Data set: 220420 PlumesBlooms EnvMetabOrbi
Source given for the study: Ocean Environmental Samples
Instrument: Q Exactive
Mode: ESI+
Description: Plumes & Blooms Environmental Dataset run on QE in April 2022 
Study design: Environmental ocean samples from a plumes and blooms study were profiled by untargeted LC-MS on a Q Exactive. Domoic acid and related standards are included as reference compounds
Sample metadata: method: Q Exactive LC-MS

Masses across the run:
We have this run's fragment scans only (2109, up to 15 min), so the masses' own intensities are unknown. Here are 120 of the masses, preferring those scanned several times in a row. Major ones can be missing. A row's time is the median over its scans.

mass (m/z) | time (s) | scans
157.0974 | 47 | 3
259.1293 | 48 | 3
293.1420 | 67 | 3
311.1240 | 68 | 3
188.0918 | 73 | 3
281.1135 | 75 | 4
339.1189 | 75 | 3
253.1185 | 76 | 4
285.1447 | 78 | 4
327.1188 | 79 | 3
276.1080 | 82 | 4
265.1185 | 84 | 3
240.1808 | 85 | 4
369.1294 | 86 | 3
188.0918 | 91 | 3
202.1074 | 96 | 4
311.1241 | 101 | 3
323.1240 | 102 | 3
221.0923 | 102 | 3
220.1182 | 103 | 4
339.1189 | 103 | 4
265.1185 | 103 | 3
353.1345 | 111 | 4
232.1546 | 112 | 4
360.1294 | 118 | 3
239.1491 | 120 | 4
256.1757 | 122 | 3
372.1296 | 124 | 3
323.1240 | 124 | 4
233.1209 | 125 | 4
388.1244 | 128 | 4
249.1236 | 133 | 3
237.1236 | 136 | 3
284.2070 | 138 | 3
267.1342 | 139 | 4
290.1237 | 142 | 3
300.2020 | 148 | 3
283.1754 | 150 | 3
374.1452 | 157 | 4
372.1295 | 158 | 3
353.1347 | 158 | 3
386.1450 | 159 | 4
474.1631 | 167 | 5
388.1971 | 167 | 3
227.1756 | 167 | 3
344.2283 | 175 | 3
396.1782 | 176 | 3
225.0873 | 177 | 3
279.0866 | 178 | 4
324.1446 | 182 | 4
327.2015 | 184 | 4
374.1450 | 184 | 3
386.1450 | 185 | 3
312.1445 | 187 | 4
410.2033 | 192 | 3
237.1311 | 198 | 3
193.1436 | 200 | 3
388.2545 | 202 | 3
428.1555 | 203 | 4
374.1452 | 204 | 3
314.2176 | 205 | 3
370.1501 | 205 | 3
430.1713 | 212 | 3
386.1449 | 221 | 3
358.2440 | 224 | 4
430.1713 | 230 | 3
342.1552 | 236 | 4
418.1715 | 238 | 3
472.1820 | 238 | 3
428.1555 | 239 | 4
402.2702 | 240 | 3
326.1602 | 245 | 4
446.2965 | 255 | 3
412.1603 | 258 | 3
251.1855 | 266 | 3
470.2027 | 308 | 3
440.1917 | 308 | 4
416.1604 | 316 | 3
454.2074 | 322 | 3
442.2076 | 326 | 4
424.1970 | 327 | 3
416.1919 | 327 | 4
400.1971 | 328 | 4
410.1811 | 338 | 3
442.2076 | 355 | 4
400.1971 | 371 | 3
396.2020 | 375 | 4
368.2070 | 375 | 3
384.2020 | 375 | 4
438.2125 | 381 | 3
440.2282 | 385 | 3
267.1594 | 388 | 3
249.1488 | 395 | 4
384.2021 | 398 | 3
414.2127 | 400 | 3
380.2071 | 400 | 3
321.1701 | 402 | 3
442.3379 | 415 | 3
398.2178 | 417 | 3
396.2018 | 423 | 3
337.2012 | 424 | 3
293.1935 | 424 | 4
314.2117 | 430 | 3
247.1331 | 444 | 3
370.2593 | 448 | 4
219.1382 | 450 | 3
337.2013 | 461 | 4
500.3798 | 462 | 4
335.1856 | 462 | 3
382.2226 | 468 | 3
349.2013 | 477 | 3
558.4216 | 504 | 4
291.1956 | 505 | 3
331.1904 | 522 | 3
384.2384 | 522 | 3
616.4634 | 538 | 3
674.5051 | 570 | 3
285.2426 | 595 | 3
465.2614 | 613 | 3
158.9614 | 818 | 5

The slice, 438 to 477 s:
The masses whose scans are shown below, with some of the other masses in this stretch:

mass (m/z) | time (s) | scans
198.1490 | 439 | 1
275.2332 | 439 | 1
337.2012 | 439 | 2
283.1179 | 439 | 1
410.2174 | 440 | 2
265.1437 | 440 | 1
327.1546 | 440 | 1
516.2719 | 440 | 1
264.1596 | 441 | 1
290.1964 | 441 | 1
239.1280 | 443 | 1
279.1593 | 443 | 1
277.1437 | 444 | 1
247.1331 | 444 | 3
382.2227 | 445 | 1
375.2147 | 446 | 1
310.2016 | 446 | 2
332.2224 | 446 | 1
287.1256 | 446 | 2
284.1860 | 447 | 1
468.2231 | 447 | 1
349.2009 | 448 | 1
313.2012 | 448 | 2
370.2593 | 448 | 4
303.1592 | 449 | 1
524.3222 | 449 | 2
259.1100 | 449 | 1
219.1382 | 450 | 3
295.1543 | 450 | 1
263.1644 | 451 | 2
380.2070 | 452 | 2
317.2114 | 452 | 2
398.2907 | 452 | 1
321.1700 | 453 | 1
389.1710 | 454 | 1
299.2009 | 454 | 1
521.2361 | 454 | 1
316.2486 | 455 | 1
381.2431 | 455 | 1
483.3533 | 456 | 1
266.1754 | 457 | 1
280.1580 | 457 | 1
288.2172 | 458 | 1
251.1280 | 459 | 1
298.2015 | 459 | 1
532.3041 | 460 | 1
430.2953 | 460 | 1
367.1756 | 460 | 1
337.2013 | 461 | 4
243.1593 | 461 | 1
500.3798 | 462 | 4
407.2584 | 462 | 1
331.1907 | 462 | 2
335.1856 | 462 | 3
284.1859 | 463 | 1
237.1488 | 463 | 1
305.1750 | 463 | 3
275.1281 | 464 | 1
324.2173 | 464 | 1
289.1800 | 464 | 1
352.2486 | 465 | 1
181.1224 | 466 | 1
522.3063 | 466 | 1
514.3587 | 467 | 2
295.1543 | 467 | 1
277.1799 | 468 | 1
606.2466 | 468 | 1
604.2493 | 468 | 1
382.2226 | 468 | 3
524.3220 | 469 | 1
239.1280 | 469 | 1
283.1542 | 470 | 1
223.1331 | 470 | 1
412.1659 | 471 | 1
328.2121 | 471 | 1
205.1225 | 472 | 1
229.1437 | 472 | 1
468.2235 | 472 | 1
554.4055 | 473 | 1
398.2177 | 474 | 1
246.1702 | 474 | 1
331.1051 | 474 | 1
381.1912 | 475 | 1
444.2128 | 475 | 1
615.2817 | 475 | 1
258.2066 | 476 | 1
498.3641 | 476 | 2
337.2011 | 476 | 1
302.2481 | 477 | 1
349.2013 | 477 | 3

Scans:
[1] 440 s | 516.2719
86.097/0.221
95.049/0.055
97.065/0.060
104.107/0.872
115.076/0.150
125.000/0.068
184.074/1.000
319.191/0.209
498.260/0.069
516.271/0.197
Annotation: A weak lead: LPC 17:5;O, C25H42NO8P, [M+H]+. Confidence 0.72.
Peaks:
  86.097 = C5H12N+
  95.049 = C6H7O+
  97.065 = C6H9O+
  104.107 = C5H14NO+
  115.076 = C6H11O2+
  125.000 = C2H6O4P+
  184.074 = C5H15NO4P+
  319.191 = C19H27O4+
  516.271 = precursor

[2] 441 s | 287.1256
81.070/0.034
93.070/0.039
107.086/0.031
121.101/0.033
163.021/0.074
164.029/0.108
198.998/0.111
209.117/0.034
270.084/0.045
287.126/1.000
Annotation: The ion is C15H20NaO4+. Another ion of the same compound would help confirm this. Confidence 0.98.
Peaks:
  81.070 = C6H9+
  93.070 = C7H9+
  107.086 = C8H11+
  121.101 = C9H13+
  209.117 = C12H17O3+
  287.126 = precursor

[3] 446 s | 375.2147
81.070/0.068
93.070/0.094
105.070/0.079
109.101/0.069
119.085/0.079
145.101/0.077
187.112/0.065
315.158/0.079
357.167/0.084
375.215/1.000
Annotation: Ion formula probably C20H32NaO5+. Confidence 0.54.
Peaks:
  81.070 = C6H9+
  93.070 = C7H9+
  105.070 = C8H9+
  109.101 = C8H13+
  119.085 = C9H11+
  145.101 = C11H13+
  187.112 = C13H15O+
  315.158 = C17H24NaO4+
  375.215 = precursor

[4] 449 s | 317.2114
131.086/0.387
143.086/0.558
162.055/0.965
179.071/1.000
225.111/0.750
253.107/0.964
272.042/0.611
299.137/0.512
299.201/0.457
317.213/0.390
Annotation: Ion C20H29O3+, likely [M+H]+ of C20H28O3; structure open. Confidence 0.73.
Peaks:
  131.086 = C10H11+
  143.086 = C11H11+
  179.071 = C10H11O3+
  299.201 = C20H27O2+
  317.213 = precursor

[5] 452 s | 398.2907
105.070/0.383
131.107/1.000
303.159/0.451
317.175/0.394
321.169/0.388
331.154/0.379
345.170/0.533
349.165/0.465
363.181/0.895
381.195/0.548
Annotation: Ion C22H40NO5+, likely [M+NH4]+ of C22H36O5; structure open. Confidence 0.75.
Peaks:
  105.070 = C8H9+
  131.107 = C7H15O2+

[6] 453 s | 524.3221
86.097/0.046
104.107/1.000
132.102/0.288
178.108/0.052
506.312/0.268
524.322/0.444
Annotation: Ion formula probably C28H46NO8+. Confidence 0.84.
Peaks:
  86.097 = C5H12N+
  104.107 = C5H14NO+
  132.102 = C6H14NO2+
  178.108 = C7H16NO4+
  506.312 = C28H44NO7+
  524.322 = precursor

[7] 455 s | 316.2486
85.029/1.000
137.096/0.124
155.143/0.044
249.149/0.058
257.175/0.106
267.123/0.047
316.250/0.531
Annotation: Level 3: CAR 10:0 | C17H33NO4 | [M+H]+. Branching and the place of the chain on the backbone are not determined.
Peaks:
  85.029 = C4H5O2+
  137.096 = C9H13O+
  155.143 = C10H19O+
  257.175 = C14H25O4+
  316.250 = precursor

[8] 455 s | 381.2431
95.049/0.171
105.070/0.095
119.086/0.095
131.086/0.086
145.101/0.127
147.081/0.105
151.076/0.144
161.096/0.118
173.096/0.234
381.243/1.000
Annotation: The ion is C25H33O3+. Confidence 0.96.
Peaks:
  95.049 = C6H7O+
  105.070 = C8H9+
  119.086 = C9H11+
  131.086 = C10H11+
  145.101 = C11H13+
  147.081 = C10H11O+
  151.076 = C9H11O2+
  161.096 = C11H13O+
  173.096 = C12H13O+
  381.243 = precursor

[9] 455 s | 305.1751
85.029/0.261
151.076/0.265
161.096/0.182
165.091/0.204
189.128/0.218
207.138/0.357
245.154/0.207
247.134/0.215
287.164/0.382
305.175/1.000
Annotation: The ion is C18H25O4+. Confidence 1.00.
Peaks:
  85.029 = C4H5O2+
  151.076 = C9H11O2+
  161.096 = C11H13O+
  165.091 = C10H13O2+
  189.128 = C13H17O+
  207.138 = C13H19O2+
  245.154 = C16H21O2+
  247.134 = C15H19O3+
  287.164 = C18H23O3+
  305.175 = precursor

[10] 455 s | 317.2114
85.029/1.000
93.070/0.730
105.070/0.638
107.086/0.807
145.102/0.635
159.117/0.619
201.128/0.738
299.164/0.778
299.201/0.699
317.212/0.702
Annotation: The ion is C20H29O3+. Confidence 1.00.
Peaks:
  85.029 = C4H5O2+
  93.070 = C7H9+
  105.070 = C8H9+
  107.086 = C8H11+
  145.102 = C11H13+
  159.117 = C12H15+
  201.128 = C14H17O+
  299.201 = C20H27O2+
  317.212 = precursor

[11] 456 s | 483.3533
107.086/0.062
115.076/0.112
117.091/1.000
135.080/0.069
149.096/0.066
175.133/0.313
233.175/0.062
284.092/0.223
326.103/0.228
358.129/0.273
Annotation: [M+H]+ of C24H50O9; probably PPG (8), CC(O)COC(C)COC(C)COC(C)COC(C)COC(C)COC(C)COC(C)CO or a near isomer. Confidence 0.85. Class: Organooxygen compounds.
Peaks:
  107.086 = C8H11+
  115.076 = C6H11O2+
  117.091 = C6H13O2+
  135.080 = C9H11O+
  149.096 = C10H13O+
  175.133 = C9H19O3+
  233.175 = C12H25O4+
Candidates for C24H50O9 [M+H]+, with the chance of each:
  0.31 PPG (8), CC(O)COC(C)COC(C)COC(C)COC(C)COC(C)COC(C)COC(C)CO
  0.06 CC(O)COC(C)COC(C)COC(C)COCC(C)OCC(C)OCC(C)OCC(C)O
  0.63 none of these

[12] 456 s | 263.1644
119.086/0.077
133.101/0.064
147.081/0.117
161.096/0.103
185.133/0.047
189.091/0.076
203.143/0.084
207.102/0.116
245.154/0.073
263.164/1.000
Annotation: The ion is C16H23O3+. Confidence 1.00.
Peaks:
  119.086 = C9H11+
  133.101 = C10H13+
  147.081 = C10H11O+
  161.096 = C11H13O+
  185.133 = C14H17+
  189.091 = C12H13O2+
  203.143 = C14H19O+
  207.102 = C12H15O3+
  245.154 = C16H21O2+
  263.164 = precursor

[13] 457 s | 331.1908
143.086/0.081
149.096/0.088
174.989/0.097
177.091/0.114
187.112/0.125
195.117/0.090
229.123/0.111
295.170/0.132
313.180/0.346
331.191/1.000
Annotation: The ion is C20H27O4+. Confidence 1.00.
Peaks:
  143.086 = C11H11+
  149.096 = C10H13O+
  177.091 = C11H13O2+
  187.112 = C13H15O+
  195.117 = C15H15+
  229.123 = C15H17O2+
  295.170 = C20H23O2+
  313.180 = C20H25O3+
  331.191 = precursor

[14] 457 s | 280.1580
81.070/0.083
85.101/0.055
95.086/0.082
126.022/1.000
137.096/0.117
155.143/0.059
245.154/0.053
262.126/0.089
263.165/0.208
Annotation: Tentative: Tau-C10:0 (C12H25NO4S, [M+H]+), CCCCCCCCCC(=O)NCCS(=O)(=O)O, or a close isomer.
Peaks:
  81.070 = C6H9+
  85.101 = C6H13+
  95.086 = C7H11+
  126.022 = C2H8NO3S+
  155.143 = C10H19O+

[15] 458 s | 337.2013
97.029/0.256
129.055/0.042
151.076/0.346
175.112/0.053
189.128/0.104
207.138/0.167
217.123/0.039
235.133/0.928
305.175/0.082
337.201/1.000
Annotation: Ion C19H29O5+, likely [M+H]+ of C19H28O5; structure open. Confidence 0.83.
Peaks:
  97.029 = C5H5O2+
  129.055 = C6H9O3+
  151.076 = C9H11O2+
  175.112 = C12H15O+
  189.128 = C13H17O+
  207.138 = C13H19O2+
  217.123 = C14H17O2+
  235.133 = C14H19O3+
  305.175 = C18H25O4+
  337.201 = precursor

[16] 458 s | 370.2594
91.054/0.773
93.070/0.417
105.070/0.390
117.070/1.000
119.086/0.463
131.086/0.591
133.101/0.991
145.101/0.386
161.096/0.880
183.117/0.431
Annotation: Ion C20H36NO5+, likely [M+NH4]+ of C20H32O5; structure open. Confidence 0.99.
Peaks:
  91.054 = C7H7+
  93.070 = C7H9+
  105.070 = C8H9+
  117.070 = C9H9+
  119.086 = C9H11+
  131.086 = C10H11+
  133.101 = C10H13+
  145.101 = C11H13+
  161.096 = C11H13O+
  183.117 = C14H15+

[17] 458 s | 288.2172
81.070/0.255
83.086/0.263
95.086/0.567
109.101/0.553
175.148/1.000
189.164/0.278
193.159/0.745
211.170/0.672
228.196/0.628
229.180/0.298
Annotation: The ion is C15H30NO4+. Confidence 1.00.
Peaks:
  81.070 = C6H9+
  83.086 = C6H11+
  95.086 = C7H11+
  109.101 = C8H13+
  175.148 = C13H19+
  189.164 = C14H21+
  193.159 = C13H21O+
  211.170 = C13H23O2+
  228.196 = C13H26NO2+
  229.180 = C13H25O3+

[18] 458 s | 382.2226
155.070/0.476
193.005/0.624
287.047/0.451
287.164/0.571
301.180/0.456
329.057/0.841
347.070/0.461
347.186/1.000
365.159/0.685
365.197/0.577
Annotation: Ion C20H32NO6+, likely [M+NH4]+ of C20H28O6; structure open. Confidence 0.96.
Peaks:
  155.070 = C8H11O3+
  287.164 = C18H23O3+
  301.180 = C19H25O3+
  347.186 = C20H27O5+
  365.197 = C20H29O6+

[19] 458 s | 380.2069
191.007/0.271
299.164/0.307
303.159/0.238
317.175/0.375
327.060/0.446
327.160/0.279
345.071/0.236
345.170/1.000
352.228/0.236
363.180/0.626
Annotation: Ion C20H30NO6+, likely [M+NH4]+ of C20H26O6; structure open. Confidence 0.98.
Peaks:
  299.164 = C19H23O3+
  303.159 = C18H23O4+
  317.175 = C19H25O4+
  327.160 = C20H23O4+
  345.170 = C20H25O5+
  363.180 = C20H27O6+

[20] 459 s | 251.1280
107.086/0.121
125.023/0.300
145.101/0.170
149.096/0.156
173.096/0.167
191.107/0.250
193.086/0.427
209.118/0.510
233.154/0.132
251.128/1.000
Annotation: The ion is C14H19O4+. Confidence 1.00.
Peaks:
  107.086 = C8H11+
  125.023 = C6H5O3+
  145.101 = C11H13+
  149.096 = C10H13O+
  173.096 = C12H13O+
  191.107 = C12H15O2+
  193.086 = C11H13O3+
  209.118 = C12H17O3+
  251.128 = precursor

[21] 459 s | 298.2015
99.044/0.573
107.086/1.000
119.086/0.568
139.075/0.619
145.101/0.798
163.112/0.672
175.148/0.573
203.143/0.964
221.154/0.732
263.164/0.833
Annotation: Ion C16H28NO4+, likely [M+NH4]+ of C16H24O4; structure open. Confidence 0.99.
Peaks:
  99.044 = C5H7O2+
  107.086 = C8H11+
  119.086 = C9H11+
  139.075 = C8H11O2+
  145.101 = C11H13+
  163.112 = C11H15O+
  175.148 = C13H19+
  203.143 = C14H19O+
  221.154 = C14H21O2+
  263.164 = C16H23O3+

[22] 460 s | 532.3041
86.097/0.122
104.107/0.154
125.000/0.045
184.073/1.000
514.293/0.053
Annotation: Likely the lipid PC 18:3 (C26H46NO8P, [M+H]+). Confidence 0.76.
Peaks:
  86.097 = C5H12N+
  104.107 = C5H14NO+
  125.000 = C2H6O4P+
  184.073 = C5H15NO4P+
  514.293 = C26H45NO7P+

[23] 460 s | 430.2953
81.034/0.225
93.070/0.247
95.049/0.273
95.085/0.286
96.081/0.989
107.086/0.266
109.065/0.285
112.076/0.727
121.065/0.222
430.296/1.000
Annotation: The ion is C26H40NO4+. Confidence 0.91.
Peaks:
  81.034 = C5H5O+
  93.070 = C7H9+
  95.049 = C6H7O+
  95.085 = C7H11+
  96.081 = C6H10N+
  107.086 = C8H11+
  109.065 = C7H9O+
  112.076 = C6H10NO+
  121.065 = C8H9O+
  430.296 = precursor

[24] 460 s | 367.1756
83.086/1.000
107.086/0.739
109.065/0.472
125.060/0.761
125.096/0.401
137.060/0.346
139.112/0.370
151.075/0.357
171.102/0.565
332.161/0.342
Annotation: Ion C19H27O7+, likely [M+H]+ of C19H26O7; structure open. Confidence 0.78.
Peaks:
  83.086 = C6H11+
  107.086 = C8H11+
  109.065 = C7H9O+
  125.060 = C7H9O2+
  125.096 = C8H13O+
  137.060 = C8H9O2+
  139.112 = C9H15O+
  151.075 = C9H11O2+
  171.102 = C9H15O3+

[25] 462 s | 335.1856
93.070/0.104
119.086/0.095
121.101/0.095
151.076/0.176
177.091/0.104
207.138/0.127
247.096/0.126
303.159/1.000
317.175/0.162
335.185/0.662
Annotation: The ion is C19H27O5+. Confidence 1.00.
Peaks:
  93.070 = C7H9+
  119.086 = C9H11+
  121.101 = C9H13+
  151.076 = C9H11O2+
  177.091 = C11H13O2+
  207.138 = C13H19O2+
  247.096 = C14H15O4+
  303.159 = C18H23O4+
  317.175 = C19H25O4+
  335.185 = precursor

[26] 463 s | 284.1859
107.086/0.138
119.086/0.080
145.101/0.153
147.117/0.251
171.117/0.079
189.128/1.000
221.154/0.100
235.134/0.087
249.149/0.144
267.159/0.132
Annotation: The ion is C15H26NO4+. Confidence 1.00.
Peaks:
  107.086 = C8H11+
  119.086 = C9H11+
  145.101 = C11H13+
  147.117 = C11H15+
  171.117 = C13H15+
  189.128 = C13H17O+
  221.154 = C14H21O2+
  235.134 = C14H19O3+
  249.149 = C15H21O3+
  267.159 = C15H23O4+

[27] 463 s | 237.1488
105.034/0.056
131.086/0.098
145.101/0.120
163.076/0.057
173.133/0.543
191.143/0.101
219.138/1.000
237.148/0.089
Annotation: Ion C14H21O3+, likely [M+H]+ of C14H20O3; structure open. Confidence 0.97.
Peaks:
  105.034 = C7H5O+
  131.086 = C10H11+
  145.101 = C11H13+
  163.076 = C10H11O2+
  173.133 = C13H17+
  191.143 = C13H19O+
  219.138 = C14H19O2+
  237.148 = precursor

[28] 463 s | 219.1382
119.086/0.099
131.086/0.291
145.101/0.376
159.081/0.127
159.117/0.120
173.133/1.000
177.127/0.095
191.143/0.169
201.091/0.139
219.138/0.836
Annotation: The ion is C14H19O2+. Confidence 1.00.
Peaks:
  119.086 = C9H11+
  131.086 = C10H11+
  145.101 = C11H13+
  159.081 = C11H11O+
  159.117 = C12H15+
  173.133 = C13H17+
  177.127 = C12H17O+
  191.143 = C13H19O+
  219.138 = precursor

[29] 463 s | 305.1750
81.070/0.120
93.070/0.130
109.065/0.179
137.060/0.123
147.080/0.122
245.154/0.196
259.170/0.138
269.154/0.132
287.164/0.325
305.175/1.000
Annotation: The ion is C18H25O4+. Confidence 1.00.
Peaks:
  81.070 = C6H9+
  93.070 = C7H9+
  109.065 = C7H9O+
  137.060 = C8H9O2+
  147.080 = C10H11O+
  245.154 = C16H21O2+
  259.170 = C17H23O2+
  269.154 = C18H21O2+
  287.164 = C18H23O3+
  305.175 = precursor

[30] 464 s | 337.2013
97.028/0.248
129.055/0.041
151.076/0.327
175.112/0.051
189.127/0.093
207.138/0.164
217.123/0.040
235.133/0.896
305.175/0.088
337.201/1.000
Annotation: Ion C19H29O5+, likely [M+H]+ of C19H28O5; structure open. Confidence 0.83.
Peaks:
  97.028 = C5H5O2+
  129.055 = C6H9O3+
  151.076 = C9H11O2+
  175.112 = C12H15O+
  189.127 = C13H17O+
  207.138 = C13H19O2+
  217.123 = C14H17O2+
  235.133 = C14H19O3+
  305.175 = C18H25O4+
  337.201 = precursor

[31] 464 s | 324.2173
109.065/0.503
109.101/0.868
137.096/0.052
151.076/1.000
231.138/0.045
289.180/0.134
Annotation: Ion C18H30NO4+, likely [M+NH4]+ of C18H26O4; structure open. Confidence 0.99.
Peaks:
  109.065 = C7H9O+
  109.101 = C8H13+
  137.096 = C9H13O+
  151.076 = C9H11O2+
  231.138 = C15H19O2+
  289.180 = C18H25O3+

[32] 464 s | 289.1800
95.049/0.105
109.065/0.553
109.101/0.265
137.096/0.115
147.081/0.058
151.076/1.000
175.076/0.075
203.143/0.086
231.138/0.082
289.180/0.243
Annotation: The ion is C18H25O3+. Confidence 1.00.
Peaks:
  95.049 = C6H7O+
  109.065 = C7H9O+
  109.101 = C8H13+
  137.096 = C9H13O+
  147.081 = C10H11O+
  151.076 = C9H11O2+
  175.076 = C11H11O2+
  203.143 = C14H19O+
  231.138 = C15H19O2+
  289.180 = precursor

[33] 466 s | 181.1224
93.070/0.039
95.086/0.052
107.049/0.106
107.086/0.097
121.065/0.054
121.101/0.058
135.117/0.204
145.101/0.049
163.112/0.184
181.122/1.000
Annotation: Putatively Dihydroactinidiolide (C11H16O2, [M+H]+): CC1(C)CCCC2(C)OC(=O)C=C12.
Peaks:
  93.070 = C7H9+
  95.086 = C7H11+
  107.049 = C7H7O+
  107.086 = C8H11+
  121.065 = C8H9O+
  121.101 = C9H13+
  135.117 = C10H15+
  145.101 = C11H13+
  163.112 = C11H15O+
  181.122 = precursor

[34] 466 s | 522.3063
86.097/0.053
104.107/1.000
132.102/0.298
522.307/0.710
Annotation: By mass alone: 132.102 C6H14NO2+, 104.107 C5H14NO+, 86.097 C5H12N+. Ranked ion formulas (unconfirmed): C28H44NO8+, score 0.84.

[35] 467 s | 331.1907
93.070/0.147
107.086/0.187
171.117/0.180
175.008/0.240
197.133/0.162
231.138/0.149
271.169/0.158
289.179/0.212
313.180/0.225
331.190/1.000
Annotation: The ion is C20H27O4+. Confidence 1.00.
Peaks:
  93.070 = C7H9+
  107.086 = C8H11+
  171.117 = C13H15+
  197.133 = C15H17+
  231.138 = C15H19O2+
  271.169 = C18H23O2+
  289.179 = C18H25O3+
  313.180 = C20H25O3+
  331.190 = precursor

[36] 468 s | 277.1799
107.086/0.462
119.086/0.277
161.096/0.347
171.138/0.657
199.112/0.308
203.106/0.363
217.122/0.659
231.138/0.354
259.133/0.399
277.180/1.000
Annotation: The ion is C17H25O3+. Confidence 1.00.
Peaks:
  107.086 = C8H11+
  119.086 = C9H11+
  161.096 = C11H13O+
  171.138 = C10H19O2+
  199.112 = C14H15O+
  203.106 = C13H15O2+
  217.122 = C14H17O2+
  231.138 = C15H19O2+
  277.180 = precursor

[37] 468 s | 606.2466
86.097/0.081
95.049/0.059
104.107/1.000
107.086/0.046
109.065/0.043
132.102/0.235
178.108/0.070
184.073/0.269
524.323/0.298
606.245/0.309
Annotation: By mass alone: 132.102 C6H14NO2+, 104.107 C5H14NO+, 95.049 C6H7O+, 86.097 C5H12N+.

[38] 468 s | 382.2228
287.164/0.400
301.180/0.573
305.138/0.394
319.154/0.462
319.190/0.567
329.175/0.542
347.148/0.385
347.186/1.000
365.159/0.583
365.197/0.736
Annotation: Ion C20H32NO6+, likely [M+NH4]+ of C20H28O6; structure open. Confidence 0.93.
Peaks:
  287.164 = C18H23O3+
  301.180 = C19H25O3+
  305.138 = C17H21O5+
  319.154 = C18H23O5+
  319.190 = C19H27O4+
  329.175 = C20H25O4+
  347.186 = C20H27O5+
  365.197 = C20H29O6+

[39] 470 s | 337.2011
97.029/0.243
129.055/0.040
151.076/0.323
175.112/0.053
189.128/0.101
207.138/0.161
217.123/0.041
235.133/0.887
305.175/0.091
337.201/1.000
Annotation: Ion C19H29O5+, likely [M+H]+ of C19H28O5; structure open. Confidence 0.83.
Peaks:
  97.029 = C5H5O2+
  129.055 = C6H9O3+
  151.076 = C9H11O2+
  175.112 = C12H15O+
  189.128 = C13H17O+
  207.138 = C13H19O2+
  217.123 = C14H17O2+
  235.133 = C14H19O3+
  305.175 = C18H25O4+
  337.201 = precursor

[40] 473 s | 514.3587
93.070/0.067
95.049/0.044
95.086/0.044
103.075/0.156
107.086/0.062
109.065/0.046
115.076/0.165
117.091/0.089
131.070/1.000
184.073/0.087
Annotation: Ion C24H52NO10+, likely [M+NH4]+ of C24H48O10; structure open. Confidence 0.93.
Peaks:
  93.070 = C7H9+
  95.049 = C6H7O+
  95.086 = C7H11+
  103.075 = C5H11O2+
  107.086 = C8H11+
  109.065 = C7H9O+
  115.076 = C6H11O2+
  117.091 = C6H13O2+
  131.070 = C6H11O3+
Candidates for C24H48O10 [M+NH4]+, with the chance of each:
  0.12 CC(O)COC(C)COC(C)COC(C)COC(C)COC(C)COC(C)COC(C)C(=O)O (in silico)
  0.07 CC(O)COC(C)COC(C)COC(C)C(=O)OC(C)COC(C)COC(C)COC(C)CO
  0.05 CC(O)COC(C)COC(C)COC(C)COC(C)COC(C)COC(C)COCCC(=O)O
  0.76 none of these

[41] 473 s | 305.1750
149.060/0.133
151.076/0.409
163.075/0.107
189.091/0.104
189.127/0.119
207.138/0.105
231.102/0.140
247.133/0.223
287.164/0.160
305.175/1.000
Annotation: The ion is C18H25O4+. Confidence 0.99.
Peaks:
  149.060 = C9H9O2+
  151.076 = C9H11O2+
  163.075 = C10H11O2+
  189.091 = C12H13O2+
  189.127 = C13H17O+
  207.138 = C13H19O2+
  231.102 = C14H15O3+
  247.133 = C15H19O3+
  287.164 = C18H23O3+
  305.175 = precursor

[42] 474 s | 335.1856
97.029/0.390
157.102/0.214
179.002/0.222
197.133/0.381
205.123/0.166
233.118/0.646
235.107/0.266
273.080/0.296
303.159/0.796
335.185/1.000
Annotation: The ion is C19H27O5+. Confidence 0.94.
Peaks:
  97.029 = C5H5O2+
  157.102 = C12H13+
  197.133 = C15H17+
  205.123 = C13H17O2+
  233.118 = C14H17O3+
  303.159 = C18H23O4+
  335.185 = precursor

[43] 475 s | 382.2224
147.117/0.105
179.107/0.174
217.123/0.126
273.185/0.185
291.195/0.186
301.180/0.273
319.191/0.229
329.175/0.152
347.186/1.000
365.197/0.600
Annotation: Ion C20H32NO6+, likely [M+NH4]+ of C20H28O6; structure open. Confidence 0.97.
Peaks:
  147.117 = C11H15+
  179.107 = C11H15O2+
  217.123 = C14H17O2+
  273.185 = C18H25O2+
  291.195 = C18H27O3+
  301.180 = C19H25O3+
  319.191 = C19H27O4+
  329.175 = C20H25O4+
  347.186 = C20H27O5+
  365.197 = C20H29O6+

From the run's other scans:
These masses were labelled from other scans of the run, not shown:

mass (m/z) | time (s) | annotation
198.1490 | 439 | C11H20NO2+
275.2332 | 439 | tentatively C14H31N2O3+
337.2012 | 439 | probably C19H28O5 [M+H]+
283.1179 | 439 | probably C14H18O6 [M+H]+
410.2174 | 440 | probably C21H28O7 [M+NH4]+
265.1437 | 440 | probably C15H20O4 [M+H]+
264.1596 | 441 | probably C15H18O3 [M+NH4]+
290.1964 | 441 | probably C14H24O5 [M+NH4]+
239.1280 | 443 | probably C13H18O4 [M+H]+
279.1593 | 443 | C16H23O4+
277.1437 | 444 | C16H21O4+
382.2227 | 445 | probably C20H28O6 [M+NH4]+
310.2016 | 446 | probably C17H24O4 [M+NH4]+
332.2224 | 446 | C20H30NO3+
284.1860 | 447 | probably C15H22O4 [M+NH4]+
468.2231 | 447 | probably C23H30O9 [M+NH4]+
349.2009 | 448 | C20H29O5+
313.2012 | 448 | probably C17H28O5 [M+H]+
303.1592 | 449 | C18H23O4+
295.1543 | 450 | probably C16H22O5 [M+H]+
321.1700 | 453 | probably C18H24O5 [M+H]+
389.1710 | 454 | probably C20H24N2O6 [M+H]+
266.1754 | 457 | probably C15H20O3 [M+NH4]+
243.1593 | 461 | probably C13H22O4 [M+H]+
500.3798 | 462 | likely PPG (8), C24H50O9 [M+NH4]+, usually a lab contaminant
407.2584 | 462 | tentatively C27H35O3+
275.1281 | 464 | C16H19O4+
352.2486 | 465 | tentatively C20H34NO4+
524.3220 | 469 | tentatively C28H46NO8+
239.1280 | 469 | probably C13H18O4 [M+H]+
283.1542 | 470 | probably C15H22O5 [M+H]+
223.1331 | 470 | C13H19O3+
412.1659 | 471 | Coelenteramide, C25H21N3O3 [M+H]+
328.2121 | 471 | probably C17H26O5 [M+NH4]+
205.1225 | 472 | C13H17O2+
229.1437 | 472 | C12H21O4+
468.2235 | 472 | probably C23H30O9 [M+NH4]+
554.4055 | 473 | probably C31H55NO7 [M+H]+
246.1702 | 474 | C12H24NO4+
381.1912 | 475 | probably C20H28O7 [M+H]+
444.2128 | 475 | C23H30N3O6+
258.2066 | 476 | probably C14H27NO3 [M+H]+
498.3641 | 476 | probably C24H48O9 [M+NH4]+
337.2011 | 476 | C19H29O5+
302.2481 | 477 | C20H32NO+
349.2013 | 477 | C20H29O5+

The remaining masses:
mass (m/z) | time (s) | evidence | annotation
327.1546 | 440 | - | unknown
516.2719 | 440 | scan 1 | tentatively LPC 17:5;O, C25H42NO8P [M+H]+
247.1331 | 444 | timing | probably [M+H]+ of the molecule that gives 264.1596 (C15H18O3)
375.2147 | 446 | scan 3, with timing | probably [M+Na]+ of the molecule that gives 370.2593 (C20H32O5)
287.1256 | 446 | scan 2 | probably C15H20NaO4+
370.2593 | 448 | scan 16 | probably C20H32O5 [M+NH4]+
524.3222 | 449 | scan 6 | tentatively C28H46NO8+
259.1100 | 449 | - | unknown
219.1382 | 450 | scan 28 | C14H19O2+
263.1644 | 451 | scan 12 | C16H23O3+
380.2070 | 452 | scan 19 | probably C20H26O6 [M+NH4]+
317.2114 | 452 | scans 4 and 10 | probably C20H28O3 [M+H]+
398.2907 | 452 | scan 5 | probably C22H36O5 [M+NH4]+
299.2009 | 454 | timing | probably [M+H-H2O]+ of the molecule that gives 317.2114 (C20H28O3)
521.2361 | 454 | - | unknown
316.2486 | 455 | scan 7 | CAR 10:0, C17H33NO4 [M+H]+
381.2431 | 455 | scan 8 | C25H33O3+
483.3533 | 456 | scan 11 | likely PPG (8) or an isomer, C24H50O9 [M+H]+, usually a lab contaminant
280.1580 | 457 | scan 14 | tentatively Tau-C10:0 or an isomer, C12H25NO4S [M+H]+
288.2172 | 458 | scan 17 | C15H30NO4+
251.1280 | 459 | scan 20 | C14H19O4+
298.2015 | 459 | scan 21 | probably C16H24O4 [M+NH4]+
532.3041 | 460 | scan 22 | likely PC 18:3, C26H46NO8P [M+H]+
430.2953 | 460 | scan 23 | C26H40NO4+
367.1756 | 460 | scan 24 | probably C19H26O7 [M+H]+
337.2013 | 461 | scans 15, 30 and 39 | probably C19H28O5 [M+H]+
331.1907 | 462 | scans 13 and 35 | C20H27O4+
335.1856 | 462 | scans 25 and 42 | C19H27O5+
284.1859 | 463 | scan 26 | C15H26NO4+
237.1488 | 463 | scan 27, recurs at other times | probably C14H20O3 [M+H]+ (perhaps background, or a peak's tail)
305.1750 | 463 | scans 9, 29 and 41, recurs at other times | C18H25O4+ (perhaps background, or a peak's tail)
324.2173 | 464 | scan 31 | probably C18H26O4 [M+NH4]+
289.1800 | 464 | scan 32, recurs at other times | C18H25O3+ (perhaps background, or a peak's tail)
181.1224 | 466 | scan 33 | putatively Dihydroactinidiolide, C11H16O2 [M+H]+
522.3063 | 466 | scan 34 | unknown
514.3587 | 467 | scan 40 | probably C24H48O10 [M+NH4]+
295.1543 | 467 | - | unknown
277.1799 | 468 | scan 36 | C17H25O3+
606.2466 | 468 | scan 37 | unknown
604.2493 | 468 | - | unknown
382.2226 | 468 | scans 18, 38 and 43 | probably C20H28O6 [M+NH4]+
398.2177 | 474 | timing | probably [M+NH4]+ of the molecule that gives 381.1912 (C20H28O7)
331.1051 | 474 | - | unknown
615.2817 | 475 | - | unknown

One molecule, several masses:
- At 441 s, 2 masses probably come from one molecule, C15H18O3: 264.1596 [M+NH4]+ and 247.1331 [M+H]+.
- At 448 s, 2 masses probably come from one molecule, C20H32O5: 370.2593 [M+NH4]+ and 375.2147 [M+Na]+.
- At 452 s, 2 masses probably come from one molecule, C20H28O3: 317.2114 [M+H]+ and 299.2009 [M+H-H2O]+.
- At 475 s, 2 masses probably come from one molecule, C20H28O7: 381.1912 [M+H]+ and 398.2177 [M+NH4]+.